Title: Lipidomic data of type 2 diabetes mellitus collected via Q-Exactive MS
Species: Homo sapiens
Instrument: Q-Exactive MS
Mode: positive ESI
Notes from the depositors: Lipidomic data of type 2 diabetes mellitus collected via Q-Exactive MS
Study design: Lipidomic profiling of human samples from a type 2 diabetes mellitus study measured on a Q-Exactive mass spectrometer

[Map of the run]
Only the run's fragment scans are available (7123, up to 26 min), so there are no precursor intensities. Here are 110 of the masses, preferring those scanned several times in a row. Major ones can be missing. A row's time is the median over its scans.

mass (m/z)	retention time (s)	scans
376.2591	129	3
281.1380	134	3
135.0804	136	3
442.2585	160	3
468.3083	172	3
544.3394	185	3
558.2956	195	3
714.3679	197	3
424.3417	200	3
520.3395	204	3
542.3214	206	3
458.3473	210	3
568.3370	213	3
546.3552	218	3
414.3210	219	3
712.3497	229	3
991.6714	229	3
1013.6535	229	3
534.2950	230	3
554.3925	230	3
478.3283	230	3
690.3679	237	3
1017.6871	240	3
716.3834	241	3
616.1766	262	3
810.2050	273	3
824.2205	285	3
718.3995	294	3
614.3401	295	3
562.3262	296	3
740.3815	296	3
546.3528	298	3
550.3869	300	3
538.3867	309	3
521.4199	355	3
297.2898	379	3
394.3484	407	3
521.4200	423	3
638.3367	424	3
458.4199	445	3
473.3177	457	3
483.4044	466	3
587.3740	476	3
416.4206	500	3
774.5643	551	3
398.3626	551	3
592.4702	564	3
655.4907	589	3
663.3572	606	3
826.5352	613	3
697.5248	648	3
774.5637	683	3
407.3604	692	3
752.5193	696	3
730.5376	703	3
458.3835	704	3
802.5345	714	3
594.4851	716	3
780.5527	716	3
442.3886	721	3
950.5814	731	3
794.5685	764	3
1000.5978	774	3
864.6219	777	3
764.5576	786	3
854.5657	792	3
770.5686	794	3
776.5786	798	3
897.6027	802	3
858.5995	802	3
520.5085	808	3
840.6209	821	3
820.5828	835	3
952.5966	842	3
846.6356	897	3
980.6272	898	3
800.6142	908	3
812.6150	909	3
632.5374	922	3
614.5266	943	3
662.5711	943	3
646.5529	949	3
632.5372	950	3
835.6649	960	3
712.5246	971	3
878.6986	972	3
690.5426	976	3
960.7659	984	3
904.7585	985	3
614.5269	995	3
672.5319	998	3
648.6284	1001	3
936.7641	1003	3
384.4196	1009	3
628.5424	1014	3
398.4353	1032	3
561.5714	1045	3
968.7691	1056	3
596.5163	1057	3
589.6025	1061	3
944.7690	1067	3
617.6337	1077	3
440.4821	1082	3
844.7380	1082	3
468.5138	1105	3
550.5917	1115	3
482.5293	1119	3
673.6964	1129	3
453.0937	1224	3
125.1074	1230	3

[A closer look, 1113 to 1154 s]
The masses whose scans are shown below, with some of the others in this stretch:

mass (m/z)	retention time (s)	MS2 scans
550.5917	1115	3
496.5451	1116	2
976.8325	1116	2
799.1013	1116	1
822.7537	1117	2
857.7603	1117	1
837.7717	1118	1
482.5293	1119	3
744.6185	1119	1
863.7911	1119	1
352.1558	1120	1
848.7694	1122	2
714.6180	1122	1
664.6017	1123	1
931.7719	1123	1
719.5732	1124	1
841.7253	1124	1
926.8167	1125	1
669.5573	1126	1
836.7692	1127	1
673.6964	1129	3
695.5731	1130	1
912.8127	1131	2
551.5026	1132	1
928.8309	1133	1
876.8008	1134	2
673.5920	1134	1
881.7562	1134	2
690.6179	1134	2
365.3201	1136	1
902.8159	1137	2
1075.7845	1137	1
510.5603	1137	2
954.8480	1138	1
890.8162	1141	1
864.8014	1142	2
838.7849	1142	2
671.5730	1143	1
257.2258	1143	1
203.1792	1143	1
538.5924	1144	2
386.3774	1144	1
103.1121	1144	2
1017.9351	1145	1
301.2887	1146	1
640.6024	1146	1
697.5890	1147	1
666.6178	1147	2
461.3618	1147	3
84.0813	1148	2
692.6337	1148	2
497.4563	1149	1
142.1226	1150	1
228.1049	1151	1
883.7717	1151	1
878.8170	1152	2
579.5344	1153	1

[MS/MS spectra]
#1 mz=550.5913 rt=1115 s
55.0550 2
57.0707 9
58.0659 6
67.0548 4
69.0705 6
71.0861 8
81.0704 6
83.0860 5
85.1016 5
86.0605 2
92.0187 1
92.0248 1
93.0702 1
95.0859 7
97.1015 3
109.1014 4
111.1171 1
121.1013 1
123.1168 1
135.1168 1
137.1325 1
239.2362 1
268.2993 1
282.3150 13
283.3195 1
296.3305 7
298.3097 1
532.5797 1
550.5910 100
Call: The ion is C37H76NO+.
Fragment ions: 550.5910 = C37H76NO+ precursor; 137.1325 = C10H17+; 135.1168 = C10H15+; 123.1168 = C9H15+; 121.1013 = C9H13+; 111.1171 = C8H15+; 109.1014 = C8H13+; 97.1015 = C7H13+; 95.0859 = C7H11+; 93.0702 = C7H9+; 86.0605 = C4H8NO+; 85.1016 = C6H13+; 83.0860 = C6H11+; 81.0704 = C6H9+; 71.0861 = C5H11+; 69.0705 = C5H9+; 67.0548 = C5H7+; 58.0659 = C3H8N+; 57.0707 = C4H9+; 55.0550 = C4H7+

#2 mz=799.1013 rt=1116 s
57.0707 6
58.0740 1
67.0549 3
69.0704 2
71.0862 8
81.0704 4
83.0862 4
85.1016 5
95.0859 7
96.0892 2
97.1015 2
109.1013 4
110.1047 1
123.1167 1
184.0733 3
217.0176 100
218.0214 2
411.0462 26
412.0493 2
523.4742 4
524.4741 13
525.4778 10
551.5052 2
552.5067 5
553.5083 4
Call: Low-mass fragments fit 95.0859 C7H11+, 71.0862 C5H11+.

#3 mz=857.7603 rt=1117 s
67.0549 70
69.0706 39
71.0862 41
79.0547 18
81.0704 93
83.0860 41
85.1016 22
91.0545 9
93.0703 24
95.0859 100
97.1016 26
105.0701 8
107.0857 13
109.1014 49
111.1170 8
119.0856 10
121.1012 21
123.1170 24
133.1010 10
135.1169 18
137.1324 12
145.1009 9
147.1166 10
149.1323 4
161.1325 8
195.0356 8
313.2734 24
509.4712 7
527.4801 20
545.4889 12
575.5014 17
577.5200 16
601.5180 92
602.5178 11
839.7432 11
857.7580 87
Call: C55H101O6+; most likely C55H100O6 as [M+H]+. No structure assigned.
Fragment ions: 857.7580 = C55H101O6+ precursor; 577.5200 = C37H69O4+; 313.2734 = C19H37O3+; 161.1325 = C12H17+; 149.1323 = C11H17+; 147.1166 = C11H15+; 145.1009 = C11H13+; 137.1324 = C10H17+; 135.1169 = C10H15+; 133.1010 = C10H13+; 123.1170 = C9H15+; 121.1012 = C9H13+; 119.0856 = C9H11+; 111.1170 = C8H15+; 109.1014 = C8H13+; 107.0857 = C8H11+; 105.0701 = C8H9+; 97.1016 = C7H13+; 95.0859 = C7H11+; 93.0703 = C7H9+; 91.0545 = C7H7+; 85.1016 = C6H13+; 83.0860 = C6H11+; 81.0704 = C6H9+; 79.0547 = C6H7+; 71.0862 = C5H11+; 69.0706 = C5H9+; 67.0549 = C5H7+

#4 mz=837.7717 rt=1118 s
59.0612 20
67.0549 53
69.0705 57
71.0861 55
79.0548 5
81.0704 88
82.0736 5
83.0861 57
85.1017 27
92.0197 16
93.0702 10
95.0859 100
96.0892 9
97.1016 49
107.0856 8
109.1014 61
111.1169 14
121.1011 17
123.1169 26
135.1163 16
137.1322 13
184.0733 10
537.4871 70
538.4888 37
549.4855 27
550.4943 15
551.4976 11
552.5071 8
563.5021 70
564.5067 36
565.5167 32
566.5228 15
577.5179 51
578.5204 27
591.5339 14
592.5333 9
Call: Best ion formula, uncertain: C52H102NO6+.

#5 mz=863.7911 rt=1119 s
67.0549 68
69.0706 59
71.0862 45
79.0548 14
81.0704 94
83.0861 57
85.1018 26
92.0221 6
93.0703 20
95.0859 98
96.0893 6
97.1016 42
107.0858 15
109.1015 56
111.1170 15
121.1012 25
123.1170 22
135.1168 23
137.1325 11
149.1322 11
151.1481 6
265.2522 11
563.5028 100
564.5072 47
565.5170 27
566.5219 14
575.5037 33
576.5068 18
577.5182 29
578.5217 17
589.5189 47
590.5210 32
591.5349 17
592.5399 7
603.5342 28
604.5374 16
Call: Best ion formula, uncertain: C54H104NO6+. The selected precursor is its M+1 isotope peak.

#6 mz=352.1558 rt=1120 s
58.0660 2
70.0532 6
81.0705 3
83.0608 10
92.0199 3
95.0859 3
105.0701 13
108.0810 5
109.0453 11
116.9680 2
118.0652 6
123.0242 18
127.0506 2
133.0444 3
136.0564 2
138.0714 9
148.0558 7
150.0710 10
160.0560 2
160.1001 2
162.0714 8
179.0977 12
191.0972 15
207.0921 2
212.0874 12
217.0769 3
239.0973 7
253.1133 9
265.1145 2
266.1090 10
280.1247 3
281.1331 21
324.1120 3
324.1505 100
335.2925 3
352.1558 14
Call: Low-mass fragments fit 118.0652 C8H8N+, 108.0810 C7H10N+, 105.0701 C8H9+, 83.0608 C4H7N2+.

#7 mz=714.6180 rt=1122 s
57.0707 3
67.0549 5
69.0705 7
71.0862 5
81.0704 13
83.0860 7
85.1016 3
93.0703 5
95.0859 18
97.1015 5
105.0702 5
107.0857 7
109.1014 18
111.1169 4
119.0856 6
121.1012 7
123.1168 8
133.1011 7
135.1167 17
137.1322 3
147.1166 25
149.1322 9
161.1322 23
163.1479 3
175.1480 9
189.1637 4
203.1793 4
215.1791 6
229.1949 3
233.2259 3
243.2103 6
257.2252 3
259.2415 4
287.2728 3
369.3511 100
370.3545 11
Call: Fragments are those of a cholesteryl ester. Mass fits CE 22:6, C49H76O2, as [M+NH4]+.
Fragment ions: 243.2103 = C18H27+; 215.1791 = C16H23+; 175.1480 = C13H19+; 161.1322 = C12H17+; 149.1322 = C11H17+; 147.1166 = C11H15+; 135.1167 = C10H15+; 133.1011 = C10H13+; 123.1168 = C9H15+; 121.1012 = C9H13+; 119.0856 = C9H11+; 109.1014 = C8H13+; 107.0857 = C8H11+; 105.0702 = C8H9+; 97.1015 = C7H13+; 95.0859 = C7H11+; 93.0703 = C7H9+; 83.0860 = C6H11+; 81.0704 = C6H9+; 71.0862 = C5H11+; 69.0705 = C5H9+; 67.0549 = C5H7+

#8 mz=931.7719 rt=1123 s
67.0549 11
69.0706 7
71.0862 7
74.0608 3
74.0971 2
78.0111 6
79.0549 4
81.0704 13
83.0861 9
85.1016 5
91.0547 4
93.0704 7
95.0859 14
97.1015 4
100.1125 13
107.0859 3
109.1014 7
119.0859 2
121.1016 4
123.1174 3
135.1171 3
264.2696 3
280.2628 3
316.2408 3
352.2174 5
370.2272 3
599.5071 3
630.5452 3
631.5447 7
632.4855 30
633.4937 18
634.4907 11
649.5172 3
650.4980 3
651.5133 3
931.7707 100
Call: The ion is C59H104NaO6+. Likely class: Glycerolipids. Another ion of the same compound would help confirm this.
Fragment ions: 931.7707 = C59H104NaO6+ precursor; 649.5172 = C41H70NaO4+; 316.2408 = C21H32O2+•; 135.1171 = C10H15+; 123.1174 = C9H15+; 121.1016 = C9H13+; 119.0859 = C9H11+; 109.1014 = C8H13+; 107.0859 = C8H11+; 97.1015 = C7H13+; 95.0859 = C7H11+; 93.0704 = C7H9+; 91.0547 = C7H7+; 85.1016 = C6H13+; 83.0861 = C6H11+; 81.0704 = C6H9+; 79.0549 = C6H7+; 71.0862 = C5H11+; 69.0706 = C5H9+; 67.0549 = C5H7+

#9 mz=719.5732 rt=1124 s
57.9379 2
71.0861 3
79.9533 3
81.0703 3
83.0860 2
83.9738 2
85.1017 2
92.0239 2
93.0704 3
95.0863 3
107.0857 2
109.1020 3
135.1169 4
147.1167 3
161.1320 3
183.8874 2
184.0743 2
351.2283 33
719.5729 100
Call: Comes out with scan 7, and together they fit one molecule, C49H76O2, as [M+NH4]+ there and [M+Na]+ here. So this ion is probably C49H76NaO2+.

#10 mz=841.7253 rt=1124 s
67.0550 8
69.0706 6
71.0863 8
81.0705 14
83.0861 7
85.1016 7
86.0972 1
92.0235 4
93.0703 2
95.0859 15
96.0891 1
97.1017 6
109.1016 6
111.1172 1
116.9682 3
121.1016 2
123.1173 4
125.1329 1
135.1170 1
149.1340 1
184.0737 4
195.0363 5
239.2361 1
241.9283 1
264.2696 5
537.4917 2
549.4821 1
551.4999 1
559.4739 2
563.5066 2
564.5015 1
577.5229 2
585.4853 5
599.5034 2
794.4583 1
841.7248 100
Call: Low-mass fragments fit 135.1170 C10H15+, 125.1329 C9H17+, 123.1173 C9H15+, 121.1016 C9H13+, 111.1172 C8H15+, 109.1016 C8H13+, 97.1017 C7H13+, 95.0859 C7H11+, 93.0703 C7H9+, 86.0972 C5H12N+, 85.1016 C6H13+, 83.0861 C6H11+, 81.0705 C6H9+.

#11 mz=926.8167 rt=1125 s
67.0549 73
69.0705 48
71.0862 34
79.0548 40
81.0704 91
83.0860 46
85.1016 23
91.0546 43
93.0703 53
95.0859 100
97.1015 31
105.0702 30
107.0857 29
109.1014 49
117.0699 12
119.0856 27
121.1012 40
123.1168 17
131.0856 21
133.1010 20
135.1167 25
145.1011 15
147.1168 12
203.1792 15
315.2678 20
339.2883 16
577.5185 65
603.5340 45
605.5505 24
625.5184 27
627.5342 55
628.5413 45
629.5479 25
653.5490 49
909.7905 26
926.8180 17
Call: [M+NH4]+ of TG 56:5, C59H104O6 (rule-based lipid annotation).
Fragment ions: 926.8180 = C59H108NO6+ precursor; 909.7905 = C59H105O6+; 627.5342 = C41H71O4+; 605.5505 = C39H73O4+; 577.5185 = C37H69O4+; 203.1792 = C15H23+; 147.1168 = C11H15+; 145.1011 = C11H13+; 135.1167 = C10H15+; 133.1010 = C10H13+; 131.0856 = C10H11+; 123.1168 = C9H15+; 121.1012 = C9H13+; 119.0856 = C9H11+; 117.0699 = C9H9+; 109.1014 = C8H13+; 107.0857 = C8H11+; 105.0702 = C8H9+; 97.1015 = C7H13+; 95.0859 = C7H11+; 93.0703 = C7H9+; 91.0546 = C7H7+; 85.1016 = C6H13+; 83.0860 = C6H11+; 81.0704 = C6H9+; 79.0548 = C6H7+; 71.0862 = C5H11+; 69.0705 = C5H9+; 67.0549 = C5H7+

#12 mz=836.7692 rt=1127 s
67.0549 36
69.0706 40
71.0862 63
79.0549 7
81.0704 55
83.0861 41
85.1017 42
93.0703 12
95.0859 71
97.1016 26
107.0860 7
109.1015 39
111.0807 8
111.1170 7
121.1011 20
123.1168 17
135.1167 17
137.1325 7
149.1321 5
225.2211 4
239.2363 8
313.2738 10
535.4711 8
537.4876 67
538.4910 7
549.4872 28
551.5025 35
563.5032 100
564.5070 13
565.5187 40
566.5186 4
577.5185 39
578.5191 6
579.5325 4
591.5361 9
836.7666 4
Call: Lipid: TG 49:1 (C52H98O6, [M+NH4]+).
Fragment ions: 836.7666 = C52H102NO6+ precursor; 591.5361 = C38H71O4+; 577.5185 = C37H69O4+; 565.5187 = C36H69O4+; 563.5032 = C36H67O4+; 549.4872 = C35H65O4+; 537.4876 = C34H65O4+; 313.2738 = C19H37O3+; 149.1321 = C11H17+; 137.1325 = C10H17+; 135.1167 = C10H15+; 123.1168 = C9H15+; 121.1011 = C9H13+; 111.1170 = C8H15+; 111.0807 = C7H11O+; 109.1015 = C8H13+; 107.0860 = C8H11+; 97.1016 = C7H13+; 95.0859 = C7H11+; 93.0703 = C7H9+; 85.1017 = C6H13+; 83.0861 = C6H11+; 81.0704 = C6H9+; 79.0549 = C6H7+; 71.0862 = C5H11+; 69.0706 = C5H9+; 67.0549 = C5H7+

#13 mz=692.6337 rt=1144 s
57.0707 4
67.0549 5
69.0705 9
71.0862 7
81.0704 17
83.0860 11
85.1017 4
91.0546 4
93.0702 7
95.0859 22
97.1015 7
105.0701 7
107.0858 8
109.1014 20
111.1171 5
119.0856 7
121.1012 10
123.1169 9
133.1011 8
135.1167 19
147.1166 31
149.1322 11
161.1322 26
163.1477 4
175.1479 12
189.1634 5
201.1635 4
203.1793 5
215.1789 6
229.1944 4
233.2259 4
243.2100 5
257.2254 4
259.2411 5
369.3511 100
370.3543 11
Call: Lipid: CE 20:3 (C47H78O2, [M+NH4]+).
Fragment ions: 203.1793 = C15H23+; 201.1635 = C15H21+; 189.1634 = C14H21+; 175.1479 = C13H19+; 161.1322 = C12H17+; 149.1322 = C11H17+; 147.1166 = C11H15+; 135.1167 = C10H15+; 133.1011 = C10H13+; 123.1169 = C9H15+; 121.1012 = C9H13+; 119.0856 = C9H11+; 111.1171 = C8H15+; 109.1014 = C8H13+; 107.0858 = C8H11+; 105.0701 = C8H9+; 97.1015 = C7H13+; 95.0859 = C7H11+; 93.0702 = C7H9+; 83.0860 = C6H11+; 81.0704 = C6H9+; 71.0862 = C5H11+; 69.0705 = C5H9+; 67.0549 = C5H7+

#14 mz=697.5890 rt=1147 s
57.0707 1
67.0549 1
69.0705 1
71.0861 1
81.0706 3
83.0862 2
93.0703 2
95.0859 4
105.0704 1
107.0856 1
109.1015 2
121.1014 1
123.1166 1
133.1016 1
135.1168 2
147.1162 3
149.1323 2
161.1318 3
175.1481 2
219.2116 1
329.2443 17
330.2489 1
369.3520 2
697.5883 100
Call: Elutes with scan 13, and the two masses fit one molecule, C47H78O2, as [M+NH4]+ there and [M+Na]+ here. The ion is then C47H78NaO2+.

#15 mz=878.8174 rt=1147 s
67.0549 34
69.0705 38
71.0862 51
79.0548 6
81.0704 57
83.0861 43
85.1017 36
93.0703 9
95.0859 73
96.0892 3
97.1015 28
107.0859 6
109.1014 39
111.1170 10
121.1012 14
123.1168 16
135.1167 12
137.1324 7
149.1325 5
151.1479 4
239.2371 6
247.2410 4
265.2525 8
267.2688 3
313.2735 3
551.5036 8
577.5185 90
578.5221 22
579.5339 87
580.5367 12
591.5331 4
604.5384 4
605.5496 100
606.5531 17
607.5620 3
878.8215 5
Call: Level 3: TG 52:1 | C55H104O6 | [M+NH4]+.
Fragment ions: 878.8215 = C55H108NO6+ precursor; 577.5185 = C37H69O4+; 551.5036 = C35H67O4+; 265.2525 = C18H33O+; 239.2371 = C16H31O+; 151.1479 = C11H19+; 149.1325 = C11H17+; 137.1324 = C10H17+; 135.1167 = C10H15+; 123.1168 = C9H15+; 121.1012 = C9H13+; 111.1170 = C8H15+; 109.1014 = C8H13+; 107.0859 = C8H11+; 97.1015 = C7H13+; 95.0859 = C7H11+; 93.0703 = C7H9+; 85.1017 = C6H13+; 83.0861 = C6H11+; 81.0704 = C6H9+; 79.0548 = C6H7+; 71.0862 = C5H11+; 69.0705 = C5H9+; 67.0549 = C5H7+

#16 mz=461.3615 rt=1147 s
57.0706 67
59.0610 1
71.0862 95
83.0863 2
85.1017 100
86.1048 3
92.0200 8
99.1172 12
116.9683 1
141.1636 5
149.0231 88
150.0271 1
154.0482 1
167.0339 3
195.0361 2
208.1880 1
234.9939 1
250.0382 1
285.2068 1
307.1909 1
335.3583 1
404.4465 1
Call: [M+H]+ of C29H48O4; a weak lead is CC(C)CCCCCCCCOC(=O)c1ccccc1C(=O)OCCCCCCCC(C)C or something close to it. Likely class: Benzene and substituted derivatives.
Structure candidates for C29H48O4 [M+H]+, most likely first: 0.16 CC(C)CCCCCCCCOC(=O)c1ccccc1C(=O)OCCCCCCCC(C)C; 0.08 1-O-decyl 2-O-undecyl benzene-1,2-dicarboxylate, CCCCCCCCCCCOC(=O)c1ccccc1C(=O)OCCCCCCCCCC; 0.05 CC(C)CCCCCCCCCCOC(=O)c1ccccc1C(=O)OCCCCCC(C)C; 0.04 1-O-decyl 2-O-(9-methyldecyl) benzene-1,2-dicarboxylate, CCCCCCCCCCOC(=O)c1ccccc1C(=O)OCCCCCCCCC(C)C; 0.03 2-O-(8-methylnonyl) 1-O-undecyl benzene-1,2-dicarboxylate, CCCCCCCCCCCOC(=O)c1ccccc1C(=O)OCCCCCCCC(C)C; 0.64 other
Fragment ions: 149.0231 = C8H5O3+; 141.1636 = C10H21+; 99.1172 = C7H15+; 85.1017 = C6H13+; 71.0862 = C5H11+; 57.0706 = C4H9+

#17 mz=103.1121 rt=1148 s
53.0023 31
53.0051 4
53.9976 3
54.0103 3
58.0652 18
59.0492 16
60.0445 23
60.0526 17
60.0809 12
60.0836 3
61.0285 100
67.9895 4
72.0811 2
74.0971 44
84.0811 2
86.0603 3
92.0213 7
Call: Low-mass fragments fit 74.0971 C4H12N+, 60.0809 C3H10N+, 59.0492 C3H7O+, 58.0652 C3H8N+.

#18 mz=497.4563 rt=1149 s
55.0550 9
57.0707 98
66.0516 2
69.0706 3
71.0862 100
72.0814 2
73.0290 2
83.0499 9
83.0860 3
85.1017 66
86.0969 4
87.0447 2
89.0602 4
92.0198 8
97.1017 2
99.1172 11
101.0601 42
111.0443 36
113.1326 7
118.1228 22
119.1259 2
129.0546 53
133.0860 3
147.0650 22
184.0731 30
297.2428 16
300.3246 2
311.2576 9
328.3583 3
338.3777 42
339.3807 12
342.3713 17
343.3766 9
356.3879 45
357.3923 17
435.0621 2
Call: Low-mass fragments fit 129.0546 C6H9O3+, 118.1228 C6H16NO+, 113.1326 C8H17+, 111.0443 C6H7O2+, 101.0601 C5H9O2+, 99.1172 C7H15+, 85.1017 C6H13+, 83.0499 C5H7O+, 71.0862 C5H11+.

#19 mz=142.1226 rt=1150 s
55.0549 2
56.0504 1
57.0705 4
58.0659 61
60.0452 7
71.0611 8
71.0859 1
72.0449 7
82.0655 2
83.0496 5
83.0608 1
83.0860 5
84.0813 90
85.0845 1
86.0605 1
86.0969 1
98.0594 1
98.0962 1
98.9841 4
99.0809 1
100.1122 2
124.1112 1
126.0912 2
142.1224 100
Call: C8H16NO+; most likely C8H15NO as [M+H]+. No structure assigned.
Fragment ions: 142.1224 = C8H16NO+ precursor; 84.0813 = C5H10N+; 83.0860 = C6H11+; 83.0496 = C5H7O+; 72.0449 = C3H6NO+; 60.0452 = C2H6NO+; 58.0659 = C3H8N+; 57.0705 = C4H9+

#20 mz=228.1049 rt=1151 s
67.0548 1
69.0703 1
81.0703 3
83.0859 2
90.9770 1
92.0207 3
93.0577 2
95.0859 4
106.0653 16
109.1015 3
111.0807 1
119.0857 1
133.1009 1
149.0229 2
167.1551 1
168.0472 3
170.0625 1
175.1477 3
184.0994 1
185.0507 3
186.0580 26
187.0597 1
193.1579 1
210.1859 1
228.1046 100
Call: Best ion formula, uncertain: C11H18NO2S+. The call may need more than this one scan.
Fragment ions: 228.1046 = C11H18NO2S+ precursor; 186.0580 = C8H12NO2S+; 185.0507 = C8H11NO2S+•; 109.1015 = C8H13+; 106.0653 = C7H8N+; 95.0859 = C7H11+; 83.0859 = C6H11+; 81.0703 = C6H9+

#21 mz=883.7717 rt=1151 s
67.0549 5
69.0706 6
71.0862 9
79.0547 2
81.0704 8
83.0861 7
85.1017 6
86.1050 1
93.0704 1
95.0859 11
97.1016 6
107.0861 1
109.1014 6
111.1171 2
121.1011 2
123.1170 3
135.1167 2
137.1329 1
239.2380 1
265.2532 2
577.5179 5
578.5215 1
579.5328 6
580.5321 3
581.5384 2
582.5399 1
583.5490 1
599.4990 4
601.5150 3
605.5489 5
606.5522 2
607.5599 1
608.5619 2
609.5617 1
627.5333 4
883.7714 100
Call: Comes out with scan 15, and together they fit one molecule, C55H104O6, as [M+NH4]+ there and [M+Na]+ here. That would make the ion C55H104NaO6+.
Fragment ions: 883.7714 = C55H104NaO6+ precursor; 627.5333 = C39H72NaO4+; 609.5617 = C40H74NaO2+; 605.5489 = C37H74NaO4+; 579.5328 = C35H72NaO4+; 577.5179 = C35H70NaO4+; 265.2532 = C18H33O+; 239.2380 = C16H31O+; 137.1329 = C10H17+; 135.1167 = C10H15+; 123.1170 = C9H15+; 121.1011 = C9H13+; 111.1171 = C8H15+; 109.1014 = C8H13+; 107.0861 = C8H11+; 97.1016 = C7H13+; 95.0859 = C7H11+; 93.0704 = C7H9+; 85.1017 = C6H13+; 83.0861 = C6H11+; 81.0704 = C6H9+; 79.0547 = C6H7+; 71.0862 = C5H11+; 69.0706 = C5H9+; 67.0549 = C5H7+

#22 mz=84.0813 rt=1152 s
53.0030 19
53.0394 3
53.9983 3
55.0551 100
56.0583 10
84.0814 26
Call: Best ion formula, uncertain: C5H10N+.
Fragment ions: 84.0814 = C5H10N+ precursor; 55.0551 = C4H7+

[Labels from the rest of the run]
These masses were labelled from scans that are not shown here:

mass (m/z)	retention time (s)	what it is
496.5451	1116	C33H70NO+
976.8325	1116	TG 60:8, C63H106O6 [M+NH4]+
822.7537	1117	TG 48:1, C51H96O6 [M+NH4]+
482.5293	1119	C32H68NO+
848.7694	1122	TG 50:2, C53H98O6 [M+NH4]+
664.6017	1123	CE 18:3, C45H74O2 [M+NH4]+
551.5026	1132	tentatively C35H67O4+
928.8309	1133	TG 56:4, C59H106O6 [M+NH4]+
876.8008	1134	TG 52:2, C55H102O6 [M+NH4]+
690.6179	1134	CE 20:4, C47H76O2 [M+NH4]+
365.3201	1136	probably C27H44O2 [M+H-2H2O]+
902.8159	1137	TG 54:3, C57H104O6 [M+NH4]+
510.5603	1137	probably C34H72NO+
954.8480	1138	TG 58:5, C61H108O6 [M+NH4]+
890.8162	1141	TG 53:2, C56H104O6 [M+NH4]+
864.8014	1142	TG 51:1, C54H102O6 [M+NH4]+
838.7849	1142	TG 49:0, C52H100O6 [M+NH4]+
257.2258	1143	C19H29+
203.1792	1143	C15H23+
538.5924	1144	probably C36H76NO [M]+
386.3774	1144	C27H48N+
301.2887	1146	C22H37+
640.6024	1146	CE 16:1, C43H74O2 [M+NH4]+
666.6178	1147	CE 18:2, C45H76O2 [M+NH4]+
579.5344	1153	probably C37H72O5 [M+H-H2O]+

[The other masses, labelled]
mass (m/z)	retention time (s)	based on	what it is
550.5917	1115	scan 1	C37H76NO+
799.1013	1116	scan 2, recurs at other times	unknown (perhaps background, or a peak's tail)
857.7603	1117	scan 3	probably C55H100O6 [M+H]+
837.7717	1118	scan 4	perhaps an isotope peak of C52H102NO6+
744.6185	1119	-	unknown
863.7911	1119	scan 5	perhaps an isotope peak of C54H104NO6+
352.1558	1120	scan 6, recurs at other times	unknown (perhaps background, or a peak's tail)
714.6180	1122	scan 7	CE 22:6, C49H76O2 [M+NH4]+
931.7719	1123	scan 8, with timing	probably [M+Na]+ of the molecule that gives 926.8167 (TG 56:5)
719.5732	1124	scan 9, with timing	probably [M+Na]+ of the molecule that gives 714.6180 (CE 22:6)
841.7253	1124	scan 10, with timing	probably [M+Na]+ of the molecule that gives 836.7692 (TG 49:1)
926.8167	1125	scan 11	TG 56:5, C59H104O6 [M+NH4]+
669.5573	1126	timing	probably [M+Na]+ of the molecule that gives 664.6017 (CE 18:3)
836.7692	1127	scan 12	TG 49:1, C52H98O6 [M+NH4]+
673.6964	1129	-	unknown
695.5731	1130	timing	probably [M+Na]+ of the molecule that gives 690.6179 (CE 20:4)
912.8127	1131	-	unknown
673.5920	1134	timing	probably [M+H]+ of the molecule that gives 690.6179 (CE 20:4)
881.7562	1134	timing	probably [M+Na]+ of the molecule that gives 876.8008 (TG 52:2)
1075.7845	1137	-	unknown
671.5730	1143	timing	probably [M+Na]+ of the molecule that gives 666.6178 (CE 18:2)
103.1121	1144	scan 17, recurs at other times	unknown (perhaps background, or a peak's tail)
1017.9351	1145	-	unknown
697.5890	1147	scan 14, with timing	probably [M+Na]+ of the molecule that gives 692.6337 (CE 20:3)
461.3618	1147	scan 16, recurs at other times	tentatively CC(C)CCCCCCCCOC(=O)c1ccccc1C(=O)OCCCCCCCC(C)C or an isomer, C29H48O4 [M+H]+, usually a lab contaminant (perhaps background, or a peak's tail)
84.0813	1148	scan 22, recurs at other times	tentatively C5H10N+ (perhaps background, or a peak's tail)
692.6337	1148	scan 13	CE 20:3, C47H78O2 [M+NH4]+
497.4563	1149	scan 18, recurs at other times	unknown (perhaps background, or a peak's tail)
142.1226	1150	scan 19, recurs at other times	probably C8H15NO [M+H]+ (perhaps background, or a peak's tail)
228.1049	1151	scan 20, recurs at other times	tentatively C11H18NO2S+ (perhaps background, or a peak's tail)
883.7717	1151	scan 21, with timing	probably [M+Na]+ of the molecule that gives 878.8170 (TG 52:1)
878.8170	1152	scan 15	TG 52:1, C55H104O6 [M+NH4]+

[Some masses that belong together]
- At 1122 s, 2 masses probably come from one molecule, CE 22:6 (C49H76O2): 714.6180 [M+NH4]+ and 719.5732 [M+Na]+.
- At 1123 s, 2 masses probably come from one molecule, CE 18:3 (C45H74O2): 664.6017 [M+NH4]+ and 669.5573 [M+Na]+.
- At 1125 s, 2 masses probably come from one molecule, TG 56:5 (C59H104O6): 926.8167 [M+NH4]+ and 931.7719 [M+Na]+.
- At 1127 s, 2 masses probably come from one molecule, TG 49:1 (C52H98O6): 836.7692 [M+NH4]+ and 841.7253 [M+Na]+.
- At 1134 s, 2 masses probably come from one molecule, TG 52:2 (C55H102O6): 876.8008 [M+NH4]+ and 881.7562 [M+Na]+.
- At 1134 s, 3 masses probably come from one molecule, CE 20:4 (C47H76O2): 690.6179 [M+NH4]+, 673.5920 [M+H]+ and 695.5731 [M+Na]+.
- At 1147 s, 2 masses probably come from one molecule, CE 18:2 (C45H76O2): 666.6178 [M+NH4]+ and 671.5730 [M+Na]+.
- At 1148 s, 2 masses probably come from one molecule, CE 20:3 (C47H78O2): 692.6337 [M+NH4]+ and 697.5890 [M+Na]+.
- At 1152 s, 2 masses probably come from one molecule, TG 52:1 (C55H104O6): 878.8170 [M+NH4]+ and 883.7717 [M+Na]+.